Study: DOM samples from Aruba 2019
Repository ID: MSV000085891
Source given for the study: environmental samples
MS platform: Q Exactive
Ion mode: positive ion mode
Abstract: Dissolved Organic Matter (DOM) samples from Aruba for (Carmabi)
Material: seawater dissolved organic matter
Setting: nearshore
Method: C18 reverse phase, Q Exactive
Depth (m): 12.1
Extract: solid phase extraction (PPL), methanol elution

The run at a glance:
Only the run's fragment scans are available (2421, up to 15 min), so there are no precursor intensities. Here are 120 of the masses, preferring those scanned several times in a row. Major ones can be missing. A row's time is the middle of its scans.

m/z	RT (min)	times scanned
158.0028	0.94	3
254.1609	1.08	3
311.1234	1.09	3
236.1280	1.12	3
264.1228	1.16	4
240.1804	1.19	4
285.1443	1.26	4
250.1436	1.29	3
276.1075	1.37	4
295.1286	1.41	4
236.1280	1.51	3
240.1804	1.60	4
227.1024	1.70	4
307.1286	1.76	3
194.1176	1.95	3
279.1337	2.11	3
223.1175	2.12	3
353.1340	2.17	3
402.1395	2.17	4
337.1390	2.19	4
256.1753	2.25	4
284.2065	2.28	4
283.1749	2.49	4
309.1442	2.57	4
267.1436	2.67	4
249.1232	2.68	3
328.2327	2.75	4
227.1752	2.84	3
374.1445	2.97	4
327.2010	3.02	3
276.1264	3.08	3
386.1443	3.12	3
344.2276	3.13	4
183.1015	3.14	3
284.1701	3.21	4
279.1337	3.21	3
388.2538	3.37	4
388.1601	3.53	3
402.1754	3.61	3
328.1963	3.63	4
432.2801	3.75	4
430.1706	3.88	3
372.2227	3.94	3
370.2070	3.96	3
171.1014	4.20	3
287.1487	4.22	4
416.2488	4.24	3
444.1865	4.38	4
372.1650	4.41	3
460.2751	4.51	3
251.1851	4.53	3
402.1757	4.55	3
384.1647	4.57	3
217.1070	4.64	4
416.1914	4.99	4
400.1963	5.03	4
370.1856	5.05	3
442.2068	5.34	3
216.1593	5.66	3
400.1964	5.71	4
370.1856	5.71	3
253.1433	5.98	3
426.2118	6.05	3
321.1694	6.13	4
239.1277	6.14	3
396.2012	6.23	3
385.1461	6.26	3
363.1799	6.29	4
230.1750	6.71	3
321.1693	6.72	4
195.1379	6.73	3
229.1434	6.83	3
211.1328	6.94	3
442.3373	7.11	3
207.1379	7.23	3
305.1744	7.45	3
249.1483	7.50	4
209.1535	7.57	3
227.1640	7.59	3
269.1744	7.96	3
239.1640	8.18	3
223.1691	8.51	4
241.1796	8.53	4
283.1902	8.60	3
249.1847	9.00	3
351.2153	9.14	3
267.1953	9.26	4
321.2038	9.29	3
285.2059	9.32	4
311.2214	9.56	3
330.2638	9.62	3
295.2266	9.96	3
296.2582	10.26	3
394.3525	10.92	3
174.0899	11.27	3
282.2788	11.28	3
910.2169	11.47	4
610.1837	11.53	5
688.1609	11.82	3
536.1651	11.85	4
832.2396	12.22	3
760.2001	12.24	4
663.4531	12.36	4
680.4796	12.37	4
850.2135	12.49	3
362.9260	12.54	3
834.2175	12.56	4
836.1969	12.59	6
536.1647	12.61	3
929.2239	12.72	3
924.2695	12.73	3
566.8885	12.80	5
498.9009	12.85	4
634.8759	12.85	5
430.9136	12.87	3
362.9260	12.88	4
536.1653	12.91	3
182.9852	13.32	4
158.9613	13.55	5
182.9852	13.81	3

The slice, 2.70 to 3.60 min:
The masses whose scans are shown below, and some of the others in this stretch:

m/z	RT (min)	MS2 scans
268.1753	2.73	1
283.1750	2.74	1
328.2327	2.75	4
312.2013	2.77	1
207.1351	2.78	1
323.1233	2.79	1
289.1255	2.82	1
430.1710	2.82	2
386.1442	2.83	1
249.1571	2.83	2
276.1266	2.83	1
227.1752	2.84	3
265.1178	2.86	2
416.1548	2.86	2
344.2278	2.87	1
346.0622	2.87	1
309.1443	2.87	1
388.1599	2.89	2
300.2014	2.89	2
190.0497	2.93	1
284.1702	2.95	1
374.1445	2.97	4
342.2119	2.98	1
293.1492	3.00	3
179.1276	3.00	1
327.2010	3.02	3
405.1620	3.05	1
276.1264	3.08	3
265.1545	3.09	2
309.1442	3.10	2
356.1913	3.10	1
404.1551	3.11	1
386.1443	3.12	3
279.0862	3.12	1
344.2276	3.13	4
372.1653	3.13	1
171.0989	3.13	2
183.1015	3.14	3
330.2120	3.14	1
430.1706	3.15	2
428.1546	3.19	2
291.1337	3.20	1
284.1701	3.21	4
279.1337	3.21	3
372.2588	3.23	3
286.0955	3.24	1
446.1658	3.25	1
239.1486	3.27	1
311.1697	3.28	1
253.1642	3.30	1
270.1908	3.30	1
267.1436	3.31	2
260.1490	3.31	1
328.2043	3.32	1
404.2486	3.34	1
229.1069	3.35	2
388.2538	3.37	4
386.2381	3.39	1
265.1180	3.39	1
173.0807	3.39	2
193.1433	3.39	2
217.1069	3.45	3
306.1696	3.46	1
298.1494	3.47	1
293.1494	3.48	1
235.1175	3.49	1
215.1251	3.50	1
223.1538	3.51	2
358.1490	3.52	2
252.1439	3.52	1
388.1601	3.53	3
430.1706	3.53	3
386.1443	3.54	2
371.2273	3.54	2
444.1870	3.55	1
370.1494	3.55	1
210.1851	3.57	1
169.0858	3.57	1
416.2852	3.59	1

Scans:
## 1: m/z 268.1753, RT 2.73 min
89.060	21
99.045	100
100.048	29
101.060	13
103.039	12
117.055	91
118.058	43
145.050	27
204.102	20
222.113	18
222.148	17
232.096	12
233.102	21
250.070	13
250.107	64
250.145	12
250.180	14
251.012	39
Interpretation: Best ion formula, uncertain: C11H26NO6+. This spectrum alone may not be enough to confirm it.

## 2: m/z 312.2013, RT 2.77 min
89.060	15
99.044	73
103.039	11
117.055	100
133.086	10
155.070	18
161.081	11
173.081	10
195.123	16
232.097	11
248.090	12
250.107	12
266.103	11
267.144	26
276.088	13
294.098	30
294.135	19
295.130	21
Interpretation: Precursor loses C2H7N to 267.144. Low-mass fragments fit 133.086 C6H13O3+, 103.039 C4H7O3+, 99.044 C5H7O2+, 89.060 C4H9O2+.

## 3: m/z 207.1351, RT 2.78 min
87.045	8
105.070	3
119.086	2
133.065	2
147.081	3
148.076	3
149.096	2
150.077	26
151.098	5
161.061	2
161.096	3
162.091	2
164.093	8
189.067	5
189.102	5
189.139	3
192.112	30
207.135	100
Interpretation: Best ion formula, uncertain: C9H15N6+. (p = 0.52).
Peak assignments: 207.135 precursor; 192.112 C8H12N6+•; 164.093 C7H10N5+ (C2H5N lost); 151.098 C7H11N4+ (C2H4N2 lost); 150.077 C6H8N5+ (C3H7N lost)

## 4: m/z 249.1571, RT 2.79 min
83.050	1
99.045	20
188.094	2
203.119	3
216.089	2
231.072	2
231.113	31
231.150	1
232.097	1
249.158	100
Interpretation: The ion is C12H22N2NaO2+. Another ion of the same compound would help confirm this.

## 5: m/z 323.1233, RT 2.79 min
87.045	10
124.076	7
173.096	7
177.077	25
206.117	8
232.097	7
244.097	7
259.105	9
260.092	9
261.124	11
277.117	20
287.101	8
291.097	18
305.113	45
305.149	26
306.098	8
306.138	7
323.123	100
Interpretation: The ion is C15H19N2O6+. (p = 0.99).
Peak assignments: 323.123 precursor; 306.098 C15H16NO6+ (NH3 lost); 291.097 C14H15N2O5+ (CH4O lost); 261.124 C14H17N2O3+ (CH2O3 lost); 260.092 C14H14NO4+ (CH5NO2 lost); 259.105 C11H17NO6+•; 244.097 C14H14NO3+ (CH5NO3 lost); 232.097 C13H14NO3+ (C2H5NO3 lost); 206.117 C12H16NO2+; 173.096 C12H13O+; 124.076 C7H10NO+; 87.045 C4H7O2+

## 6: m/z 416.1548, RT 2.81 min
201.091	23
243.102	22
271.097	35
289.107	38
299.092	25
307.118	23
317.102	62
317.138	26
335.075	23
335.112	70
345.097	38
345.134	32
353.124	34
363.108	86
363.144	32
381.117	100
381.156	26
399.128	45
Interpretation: C18H26NO10+; most likely C18H22O10 as [M+NH4]+. No structure assigned. (p = 0.98).
Peak assignments: 363.108 C18H19O8+ (2 H2O + NH3 lost); 353.124 C17H21O8+ (CH5NO2 lost); 345.097 C18H17O7+; 335.112 C17H19O7+; 317.102 C17H17O6+; 307.118 C16H19O6+; 299.092 C17H15O5+; 289.107 C16H17O5+; 271.097 C16H15O4+; 243.102 C15H15O3+; 201.091 C13H13O2+

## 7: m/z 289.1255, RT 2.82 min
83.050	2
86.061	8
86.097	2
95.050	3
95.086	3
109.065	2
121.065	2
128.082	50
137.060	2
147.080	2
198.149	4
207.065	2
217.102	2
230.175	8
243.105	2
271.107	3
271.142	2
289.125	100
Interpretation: The ion is C11H22NaO7+. Another ion of the same compound would help confirm this.

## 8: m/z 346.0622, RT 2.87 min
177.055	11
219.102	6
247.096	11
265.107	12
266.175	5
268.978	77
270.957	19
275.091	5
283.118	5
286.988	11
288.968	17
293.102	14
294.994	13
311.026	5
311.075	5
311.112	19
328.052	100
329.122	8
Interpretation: Reads as metal adduct ion. (p = 0.57)

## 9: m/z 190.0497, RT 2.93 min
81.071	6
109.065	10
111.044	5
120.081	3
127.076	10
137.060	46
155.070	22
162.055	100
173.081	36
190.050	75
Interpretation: Tentatively Kynurenic acid, O=C(O)c1cc(=O)c2ccccc2[nH]1 (C10H7NO3, [M+H]+).

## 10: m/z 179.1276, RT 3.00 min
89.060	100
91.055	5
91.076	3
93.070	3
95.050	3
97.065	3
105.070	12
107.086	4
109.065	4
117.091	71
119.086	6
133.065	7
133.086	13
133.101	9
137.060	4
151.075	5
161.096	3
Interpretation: [M+H]+ of C8H18O4; a weak lead is 2-[2-(2-Ethoxyethoxy)ethoxy]ethanol, CCOCCOCCOCCO or something close to it. (p = 0.56). Class: Organooxygen compounds.
Ranked candidates for C8H18O4 [M+H]+: 2-[2-(2-Ethoxyethoxy)ethoxy]ethanol, CCOCCOCCOCCO 0.28; not listed 0.72
Peak assignments: 133.086 C6H13O3+ (C2H6O lost); 117.091 C6H13O2+ (C2H6O2 lost); 107.086 C8H11+; 91.055 C7H7+; 89.060 C4H9O2+ (C4H10O2 lost)

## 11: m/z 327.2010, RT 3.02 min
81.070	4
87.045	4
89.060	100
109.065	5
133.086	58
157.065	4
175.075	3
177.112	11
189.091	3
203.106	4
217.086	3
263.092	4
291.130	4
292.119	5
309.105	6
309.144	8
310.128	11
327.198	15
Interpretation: [M+H]+ of C14H30O8; a weak lead is heptaethylene glycol, OCCOCCOCCOCCOCCOCCOCCO or something close to it. (p = 0.69).
Ranked candidates for C14H30O8 [M+H]+: heptaethylene glycol, OCCOCCOCCOCCOCCOCCOCCO 0.14; not listed 0.86
Peak assignments: 327.198 precursor; 177.112 C8H17O4+; 157.065 C11H9O+; 133.086 C6H13O3+; 109.065 C7H9O+; 89.060 C4H9O2+; 87.045 C4H7O2+; 81.070 C6H9+

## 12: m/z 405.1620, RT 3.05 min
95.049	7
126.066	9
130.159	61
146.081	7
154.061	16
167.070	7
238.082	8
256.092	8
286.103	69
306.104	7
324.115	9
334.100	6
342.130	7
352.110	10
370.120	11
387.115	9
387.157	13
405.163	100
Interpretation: Candidate ion formulas, none certain: C15H25N4O9+, score 0.27. Low-mass fragments fit 154.061 C6H8N3O2+, 146.081 C6H12NO3+, 130.159 C8H20N+, 126.066 C5H8N3O+, 95.049 C6H7O+.

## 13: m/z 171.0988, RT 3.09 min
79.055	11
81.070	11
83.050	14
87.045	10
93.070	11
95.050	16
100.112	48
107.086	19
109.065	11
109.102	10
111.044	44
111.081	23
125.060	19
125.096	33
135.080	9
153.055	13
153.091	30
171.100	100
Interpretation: Low-mass fragments fit 125.060 C7H9O2+, 111.044 C6H7O2+, 95.050 C6H7O+.

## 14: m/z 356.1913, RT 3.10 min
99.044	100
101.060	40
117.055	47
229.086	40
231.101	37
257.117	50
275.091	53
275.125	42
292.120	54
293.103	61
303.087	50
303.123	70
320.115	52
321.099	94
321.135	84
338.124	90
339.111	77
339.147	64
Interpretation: The ion is C14H30NO9+. A better scan would help confirm this. Some main peaks are unassigned, so the spectrum may be mixed.

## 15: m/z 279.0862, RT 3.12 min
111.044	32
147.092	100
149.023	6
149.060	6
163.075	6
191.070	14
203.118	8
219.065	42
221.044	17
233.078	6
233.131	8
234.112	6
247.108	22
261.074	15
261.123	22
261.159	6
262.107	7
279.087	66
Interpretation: Best ion formula, uncertain: C14H15O6+.

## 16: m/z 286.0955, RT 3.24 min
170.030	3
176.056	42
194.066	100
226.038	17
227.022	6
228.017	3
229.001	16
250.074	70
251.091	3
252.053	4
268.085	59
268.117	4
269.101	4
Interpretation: Candidate ion formulas, none certain: C9H20NO7S+, score 0.86. The first would be C9H19NO7S as [M+H]+. Assuming C9H20NO7S+: peaks explained: 268.085 C9H18NO6S+, 250.074 C9H16NO5S+, 227.022 C6H11O7S+, 226.038 C6H12NO6S+, 194.066 C6H12NO6+, 176.056 C6H10NO5+. Precursor loses H2O to 268.085, 2 H2O to 250.074.

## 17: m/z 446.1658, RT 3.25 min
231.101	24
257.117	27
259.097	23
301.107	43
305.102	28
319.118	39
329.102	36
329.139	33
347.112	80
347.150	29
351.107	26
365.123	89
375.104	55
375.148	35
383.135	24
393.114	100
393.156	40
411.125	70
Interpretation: C19H28NO11+; most likely C19H24O11 as [M+NH4]+. No structure assigned. (p = 0.90).
Peak assignments: 383.135 C18H23O9+ (CH5NO2 lost); 365.123 C18H21O8+; 347.112 C18H19O7+; 329.102 C18H17O6+; 319.118 C17H19O6+; 305.102 C16H17O6+; 301.107 C17H17O5+; 257.117 C16H17O3+; 231.101 C14H15O3+

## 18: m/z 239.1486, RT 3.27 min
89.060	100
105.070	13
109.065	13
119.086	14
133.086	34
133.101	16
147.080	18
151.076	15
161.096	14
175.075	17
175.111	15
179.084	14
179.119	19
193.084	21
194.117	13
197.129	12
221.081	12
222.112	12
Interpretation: Candidate ion formulas, none certain: C10H23O6+, score 0.47. Low-mass fragments fit 133.086 C6H13O3+, 119.086 C9H11+, 109.065 C7H9O+, 105.070 C8H9+, 89.060 C4H9O2+. Possible markers: 133.086 (polyethylene glycol unit), 89.060 (polyethylene glycol unit).

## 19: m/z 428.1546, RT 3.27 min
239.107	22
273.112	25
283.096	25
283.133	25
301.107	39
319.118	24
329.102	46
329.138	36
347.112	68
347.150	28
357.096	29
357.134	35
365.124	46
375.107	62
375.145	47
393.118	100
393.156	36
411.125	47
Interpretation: C19H26NO10+; most likely C19H22O10 as [M+NH4]+. No structure assigned. (p = 0.90).
Peak assignments: 393.118 C19H21O9+ (H2O + NH3 lost); 375.107 C19H19O8+ (2 H2O + NH3 lost); 365.124 C18H21O8+ (CH5NO2 lost); 347.112 C18H19O7+; 329.102 C18H17O6+; 319.118 C17H19O6+; 301.107 C17H17O5+; 283.133 C18H19O3+; 283.096 C17H15O4+; 273.112 C16H17O4+; 239.107 C16H15O2+

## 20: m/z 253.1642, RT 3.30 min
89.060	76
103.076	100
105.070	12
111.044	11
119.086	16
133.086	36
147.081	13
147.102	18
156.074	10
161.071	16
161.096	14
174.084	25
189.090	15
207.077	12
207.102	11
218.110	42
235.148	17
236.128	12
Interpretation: Low-mass fragments fit 147.102 C7H15O3+, 133.086 C6H13O3+, 119.086 C9H11+, 105.070 C8H9+, 103.076 C5H11O2+, 89.060 C4H9O2+. Possible markers: 133.086 (polyethylene glycol unit), 89.060 (polyethylene glycol unit).

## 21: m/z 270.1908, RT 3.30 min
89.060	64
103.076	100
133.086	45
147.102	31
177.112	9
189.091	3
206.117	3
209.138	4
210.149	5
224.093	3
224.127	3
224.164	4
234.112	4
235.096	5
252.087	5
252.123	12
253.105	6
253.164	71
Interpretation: C11H24O6, seen as [M+NH4]+; assigned to 2,5,8,11,14-Pentaoxahexadecan-16-ol, COCCOCCOCCOCCOCCO. (p = 0.93). Class: Organooxygen compounds.
Ranked candidates for C11H24O6 [M+NH4]+: 2,5,8,11,14-Pentaoxahexadecan-16-ol, COCCOCCOCCOCCOCCO 0.93; not listed 0.07
Peak assignments: 253.164 C11H25O6+ (NH3 lost); 177.112 C8H17O4+; 147.102 C7H15O3+ (*CCOCCOCCOC); 133.086 C6H13O3+; 103.076 C5H11O2+ (*CCOCCOC); 89.060 C4H9O2+

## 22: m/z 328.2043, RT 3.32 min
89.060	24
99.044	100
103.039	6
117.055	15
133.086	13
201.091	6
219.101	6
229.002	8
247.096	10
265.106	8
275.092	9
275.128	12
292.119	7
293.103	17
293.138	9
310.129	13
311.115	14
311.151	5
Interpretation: Tentatively heptaethylene glycol, OCCOCCOCCOCCOCCOCCOCCO (C14H30O8, [M+H]+). What was isolated is the M+1 isotope of that ion. (p = 0.68)

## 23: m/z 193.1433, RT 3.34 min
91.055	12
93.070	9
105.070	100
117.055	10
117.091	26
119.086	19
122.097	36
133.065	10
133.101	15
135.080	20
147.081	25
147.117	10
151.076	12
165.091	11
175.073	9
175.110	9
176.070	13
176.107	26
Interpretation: C9H21O4+; most likely C9H20O4 as [M+H]+. No structure assigned.

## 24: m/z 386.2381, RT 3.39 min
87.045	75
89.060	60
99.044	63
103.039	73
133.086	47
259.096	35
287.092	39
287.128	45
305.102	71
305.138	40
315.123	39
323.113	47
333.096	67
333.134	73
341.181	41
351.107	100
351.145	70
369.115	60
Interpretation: C16H36NO9+; most likely C16H32O9 as [M+NH4]+. No structure assigned. Some main peaks are unassigned, so the spectrum may be mixed.

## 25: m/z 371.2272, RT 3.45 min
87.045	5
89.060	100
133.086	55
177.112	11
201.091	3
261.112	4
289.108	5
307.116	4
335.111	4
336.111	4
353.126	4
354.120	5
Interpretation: Tentatively Octaethylene glycol, OCCOCCOCCOCCOCCOCCOCCOCCO (C16H34O9, [M+H]+). (p = 0.65).
Ranked candidates for C16H34O9 [M+H]+: Octaethylene glycol, OCCOCCOCCOCCOCCOCCOCCOCCO 0.65; not listed 0.35
Peak assignments: 177.112 C8H17O4+; 133.086 C6H13O3+; 89.060 C4H9O2+; 87.045 C4H7O2+

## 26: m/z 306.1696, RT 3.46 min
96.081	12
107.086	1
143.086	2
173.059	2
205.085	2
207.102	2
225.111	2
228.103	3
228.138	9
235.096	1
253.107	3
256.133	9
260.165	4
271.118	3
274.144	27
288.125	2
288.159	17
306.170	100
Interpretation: C17H24NO4+; most likely C17H23NO4 as [M+H]+. No structure assigned. (p = 0.87).
Peak assignments: 306.170 precursor; 274.144 C16H20NO3+ (CH4O lost); 260.165 C16H22NO2+ (CH2O2 lost); 256.133 C16H18NO2+; 235.096 C13H15O4+ (C4H9N lost); 228.138 C15H18NO+ (C2H6O3 lost); 225.111 C12H17O4+ (C5H7N lost); 207.102 C12H15O3+ (C5H9NO lost); 205.085 C12H13O3+; 173.059 C11H9O2+; 143.086 C11H11+; 107.086 C8H11+; 96.081 C6H10N+

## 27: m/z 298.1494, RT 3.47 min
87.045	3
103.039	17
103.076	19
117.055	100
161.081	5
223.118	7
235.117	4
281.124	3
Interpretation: Tentatively COC(=O)COCCOCCOCCOCC(=O)O (C11H20O8, [M+NH4]+). (p = 0.57). Class: Carboxylic acids and derivatives.
Ranked candidates for C11H20O8 [M+NH4]+: COC(=O)COCCOCCOCCOCC(=O)O 0.57; not listed 0.43
Peak assignments: 223.118 C9H19O6+ (C2H5NO2 lost); 161.081 C7H13O4+; 117.055 C5H9O3+; 103.076 C5H11O2+; 103.039 C4H7O3+

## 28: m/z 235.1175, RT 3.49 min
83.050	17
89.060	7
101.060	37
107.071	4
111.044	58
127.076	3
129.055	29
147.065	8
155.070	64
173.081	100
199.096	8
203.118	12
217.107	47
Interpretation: Tentatively 6-[2-(2-hydroxyethoxy)ethoxy]-6-oxohexanoic acid, O=C(O)CCCCC(=O)OCCOCCO (C10H18O6, [M+H]+). (p = 0.53). Class: Hydroxy acids and derivatives.
Ranked candidates for C10H18O6 [M+H]+: 6-[2-(2-hydroxyethoxy)ethoxy]-6-oxohexanoic acid, O=C(O)CCCCC(=O)OCCOCCO 0.53; bis(2-hydroxyethyl) hexanedioate, O=C(CCCCC(=O)OCCO)OCCO 0.18; not listed 0.29
Peak assignments: 217.107 C10H17O5+ (H2O lost); 199.096 C10H15O4+ (2 H2O lost); 173.081 C8H13O4+ (C2H6O2 lost); 155.070 C8H11O3+; 147.065 C6H11O4+ (C4H8O2 lost); 129.055 C6H9O3+; 111.044 C6H7O2+; 107.071 C4H11O3+; 101.060 C5H9O2+; 89.060 C4H9O2+; 83.050 C5H7O+

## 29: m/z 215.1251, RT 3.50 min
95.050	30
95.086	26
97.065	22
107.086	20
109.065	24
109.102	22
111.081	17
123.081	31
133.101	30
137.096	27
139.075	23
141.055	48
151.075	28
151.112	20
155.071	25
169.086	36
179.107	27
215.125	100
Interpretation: Low-mass fragments fit 155.071 C8H11O3+, 141.055 C7H9O3+.

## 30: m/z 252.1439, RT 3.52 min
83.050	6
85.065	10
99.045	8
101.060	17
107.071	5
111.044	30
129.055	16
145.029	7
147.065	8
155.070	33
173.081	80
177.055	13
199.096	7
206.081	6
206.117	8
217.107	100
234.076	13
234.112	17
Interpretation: Appears at about the same time as scan 28, and the two masses fit one molecule, C10H18O6, as [M+H]+ there and [M+NH4]+ here. Tentatively 6-[2-(2-hydroxyethoxy)ethoxy]-6-oxohexanoic acid, O=C(O)CCCCC(=O)OCCOCCO (C10H18O6, [M+NH4]+). (p = 0.61).
Ranked candidates for C10H18O6 [M+NH4]+: 6-[2-(2-hydroxyethoxy)ethoxy]-6-oxohexanoic acid, O=C(O)CCCCC(=O)OCCOCCO 0.61; bis(2-hydroxyethyl) hexanedioate, O=C(CCCCC(=O)OCCO)OCCO 0.15; not listed 0.24
Peak assignments: 217.107 C10H17O5+ (H2O + NH3 lost); 199.096 C10H15O4+ (2 H2O + NH3 lost); 173.081 C8H13O4+; 155.070 C8H11O3+; 147.065 C6H11O4+; 129.055 C6H9O3+; 111.044 C6H7O2+; 107.071 C4H11O3+; 101.060 C5H9O2+; 99.045 C5H7O2+; 85.065 C5H9O+; 83.050 C5H7O+

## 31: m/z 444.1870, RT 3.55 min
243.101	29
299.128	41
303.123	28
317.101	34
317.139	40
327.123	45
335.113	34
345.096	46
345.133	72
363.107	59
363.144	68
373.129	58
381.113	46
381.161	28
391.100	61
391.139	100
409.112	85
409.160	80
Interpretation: C20H30NO10+; most likely C20H26O10 as [M+NH4]+. No structure assigned. A better scan would help confirm this. (p = 0.82).
Peak assignments: 391.139 C20H23O8+ (2 H2O + NH3 lost); 373.129 C20H21O7+; 363.144 C19H23O7+; 345.133 C19H21O6+; 335.113 C17H19O7+; 327.123 C19H19O5+; 317.139 C18H21O5+; 303.123 C17H19O5+; 299.128 C18H19O4+; 243.101 C15H15O3+

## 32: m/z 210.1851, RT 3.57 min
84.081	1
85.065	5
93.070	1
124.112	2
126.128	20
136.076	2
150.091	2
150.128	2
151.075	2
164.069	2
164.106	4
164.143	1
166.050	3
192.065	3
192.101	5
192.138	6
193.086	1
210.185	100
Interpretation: C13H24NO+; most likely C13H23NO as [M+H]+. No structure assigned.

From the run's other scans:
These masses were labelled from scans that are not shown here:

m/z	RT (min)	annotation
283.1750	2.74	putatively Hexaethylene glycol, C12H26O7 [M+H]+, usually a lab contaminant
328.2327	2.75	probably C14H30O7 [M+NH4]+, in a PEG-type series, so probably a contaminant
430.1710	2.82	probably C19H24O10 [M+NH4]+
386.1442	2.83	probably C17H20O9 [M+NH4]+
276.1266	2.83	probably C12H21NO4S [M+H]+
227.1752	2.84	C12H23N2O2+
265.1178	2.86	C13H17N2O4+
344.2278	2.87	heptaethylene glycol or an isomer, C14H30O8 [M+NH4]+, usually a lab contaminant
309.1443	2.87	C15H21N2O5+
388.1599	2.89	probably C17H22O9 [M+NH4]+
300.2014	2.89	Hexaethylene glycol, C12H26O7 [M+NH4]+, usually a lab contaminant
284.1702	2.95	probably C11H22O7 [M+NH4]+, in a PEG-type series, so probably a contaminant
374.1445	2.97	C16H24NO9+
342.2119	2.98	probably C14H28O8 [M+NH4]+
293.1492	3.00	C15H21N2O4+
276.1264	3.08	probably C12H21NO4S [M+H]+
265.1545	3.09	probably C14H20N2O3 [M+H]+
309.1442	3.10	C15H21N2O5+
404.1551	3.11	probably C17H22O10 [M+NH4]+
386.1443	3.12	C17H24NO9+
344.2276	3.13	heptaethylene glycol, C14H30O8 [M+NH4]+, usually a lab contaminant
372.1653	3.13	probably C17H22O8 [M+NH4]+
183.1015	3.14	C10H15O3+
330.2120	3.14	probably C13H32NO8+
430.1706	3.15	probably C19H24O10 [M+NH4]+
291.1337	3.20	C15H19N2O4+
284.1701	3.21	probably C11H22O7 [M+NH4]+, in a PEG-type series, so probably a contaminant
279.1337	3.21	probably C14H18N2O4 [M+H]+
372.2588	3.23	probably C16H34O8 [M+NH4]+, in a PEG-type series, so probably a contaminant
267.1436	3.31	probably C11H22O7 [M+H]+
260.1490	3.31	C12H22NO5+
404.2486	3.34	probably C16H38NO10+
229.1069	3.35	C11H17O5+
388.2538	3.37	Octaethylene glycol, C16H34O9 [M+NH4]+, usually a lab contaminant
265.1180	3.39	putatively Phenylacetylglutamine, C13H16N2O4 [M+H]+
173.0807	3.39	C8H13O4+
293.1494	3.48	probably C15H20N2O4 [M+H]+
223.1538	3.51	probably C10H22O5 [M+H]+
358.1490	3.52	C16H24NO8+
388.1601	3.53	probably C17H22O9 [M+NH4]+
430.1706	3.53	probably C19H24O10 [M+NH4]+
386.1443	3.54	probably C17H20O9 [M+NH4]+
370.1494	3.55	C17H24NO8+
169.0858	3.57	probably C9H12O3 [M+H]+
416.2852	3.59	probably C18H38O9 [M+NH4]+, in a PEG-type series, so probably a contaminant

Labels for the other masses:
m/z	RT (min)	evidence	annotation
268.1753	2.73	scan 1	tentatively C11H26NO6+
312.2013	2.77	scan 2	unassigned
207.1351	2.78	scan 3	tentatively C9H15N6+
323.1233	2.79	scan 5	C15H19N2O6+
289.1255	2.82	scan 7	probably C11H22NaO7+
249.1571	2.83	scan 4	probably C12H22N2NaO2+
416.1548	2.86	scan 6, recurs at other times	probably C18H22O10 [M+NH4]+ (perhaps background, or a peak's tail)
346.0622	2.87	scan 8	probably a metal adduct ion
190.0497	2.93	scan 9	tentatively Kynurenic acid, C10H7NO3 [M+H]+
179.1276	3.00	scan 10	tentatively 2-[2-(2-Ethoxyethoxy)ethoxy]ethanol or an isomer, C8H18O4 [M+H]+, usually a lab contaminant
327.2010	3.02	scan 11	tentatively heptaethylene glycol or an isomer, C14H30O8 [M+H]+, usually a lab contaminant
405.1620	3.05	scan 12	unassigned
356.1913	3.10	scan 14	probably C14H30NO9+ (the spectrum may be mixed)
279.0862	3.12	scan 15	tentatively C14H15O6+
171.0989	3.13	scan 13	unassigned
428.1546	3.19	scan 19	probably C19H22O10 [M+NH4]+
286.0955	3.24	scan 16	unassigned
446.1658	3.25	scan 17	probably C19H24O11 [M+NH4]+
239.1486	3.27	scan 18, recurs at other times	unassigned (perhaps background, or a peak's tail)
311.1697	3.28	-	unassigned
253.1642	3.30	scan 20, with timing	probably [M+H]+ of the molecule that gives 270.1908 (2,5,8,11,14-Pentaoxahexadecan-16-ol), usually a lab contaminant
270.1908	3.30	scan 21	2,5,8,11,14-Pentaoxahexadecan-16-ol, C11H24O6 [M+NH4]+, usually a lab contaminant
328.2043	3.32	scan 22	perhaps an isotope peak of C14H31O8+
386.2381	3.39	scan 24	probably C16H32O9 [M+NH4]+ (the spectrum may be mixed)
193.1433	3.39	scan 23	probably C9H20O4 [M+H]+
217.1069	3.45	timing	probably [M+H-H2O]+ of the molecule that gives 235.1175 (C10H18O6), usually a lab contaminant
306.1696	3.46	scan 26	probably C17H23NO4 [M+H]+
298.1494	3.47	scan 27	tentatively COC(=O)COCCOCCOCCOCC(=O)O, C11H20O8 [M+NH4]+, usually a lab contaminant
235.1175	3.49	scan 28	tentatively 6-[2-(2-hydroxyethoxy)ethoxy]-6-oxohexanoic acid, C10H18O6 [M+H]+, usually a lab contaminant
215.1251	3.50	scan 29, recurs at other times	unassigned (perhaps background, or a peak's tail)
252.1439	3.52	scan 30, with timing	probably [M+NH4]+ of the molecule that gives 235.1175 (C10H18O6), usually a lab contaminant
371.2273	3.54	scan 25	tentatively Octaethylene glycol, C16H34O9 [M+H]+, usually a lab contaminant
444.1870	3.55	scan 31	probably C20H26O10 [M+NH4]+
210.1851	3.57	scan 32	probably C13H23NO [M+H]+

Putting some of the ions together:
- At 3.30 min, 2 masses probably come from one molecule, 2,5,8,11,14-Pentaoxahexadecan-16-ol (C11H24O6), usually a lab contaminant: 270.1908 [M+NH4]+ and 253.1642 [M+H]+.
- At 3.49 min, 3 masses probably come from one molecule, tentatively 6-[2-(2-hydroxyethoxy)ethoxy]-6-oxohexanoic acid (C10H18O6), usually a lab contaminant: 235.1175 [M+H]+, 252.1439 [M+NH4]+ and 217.1069 [M+H-H2O]+.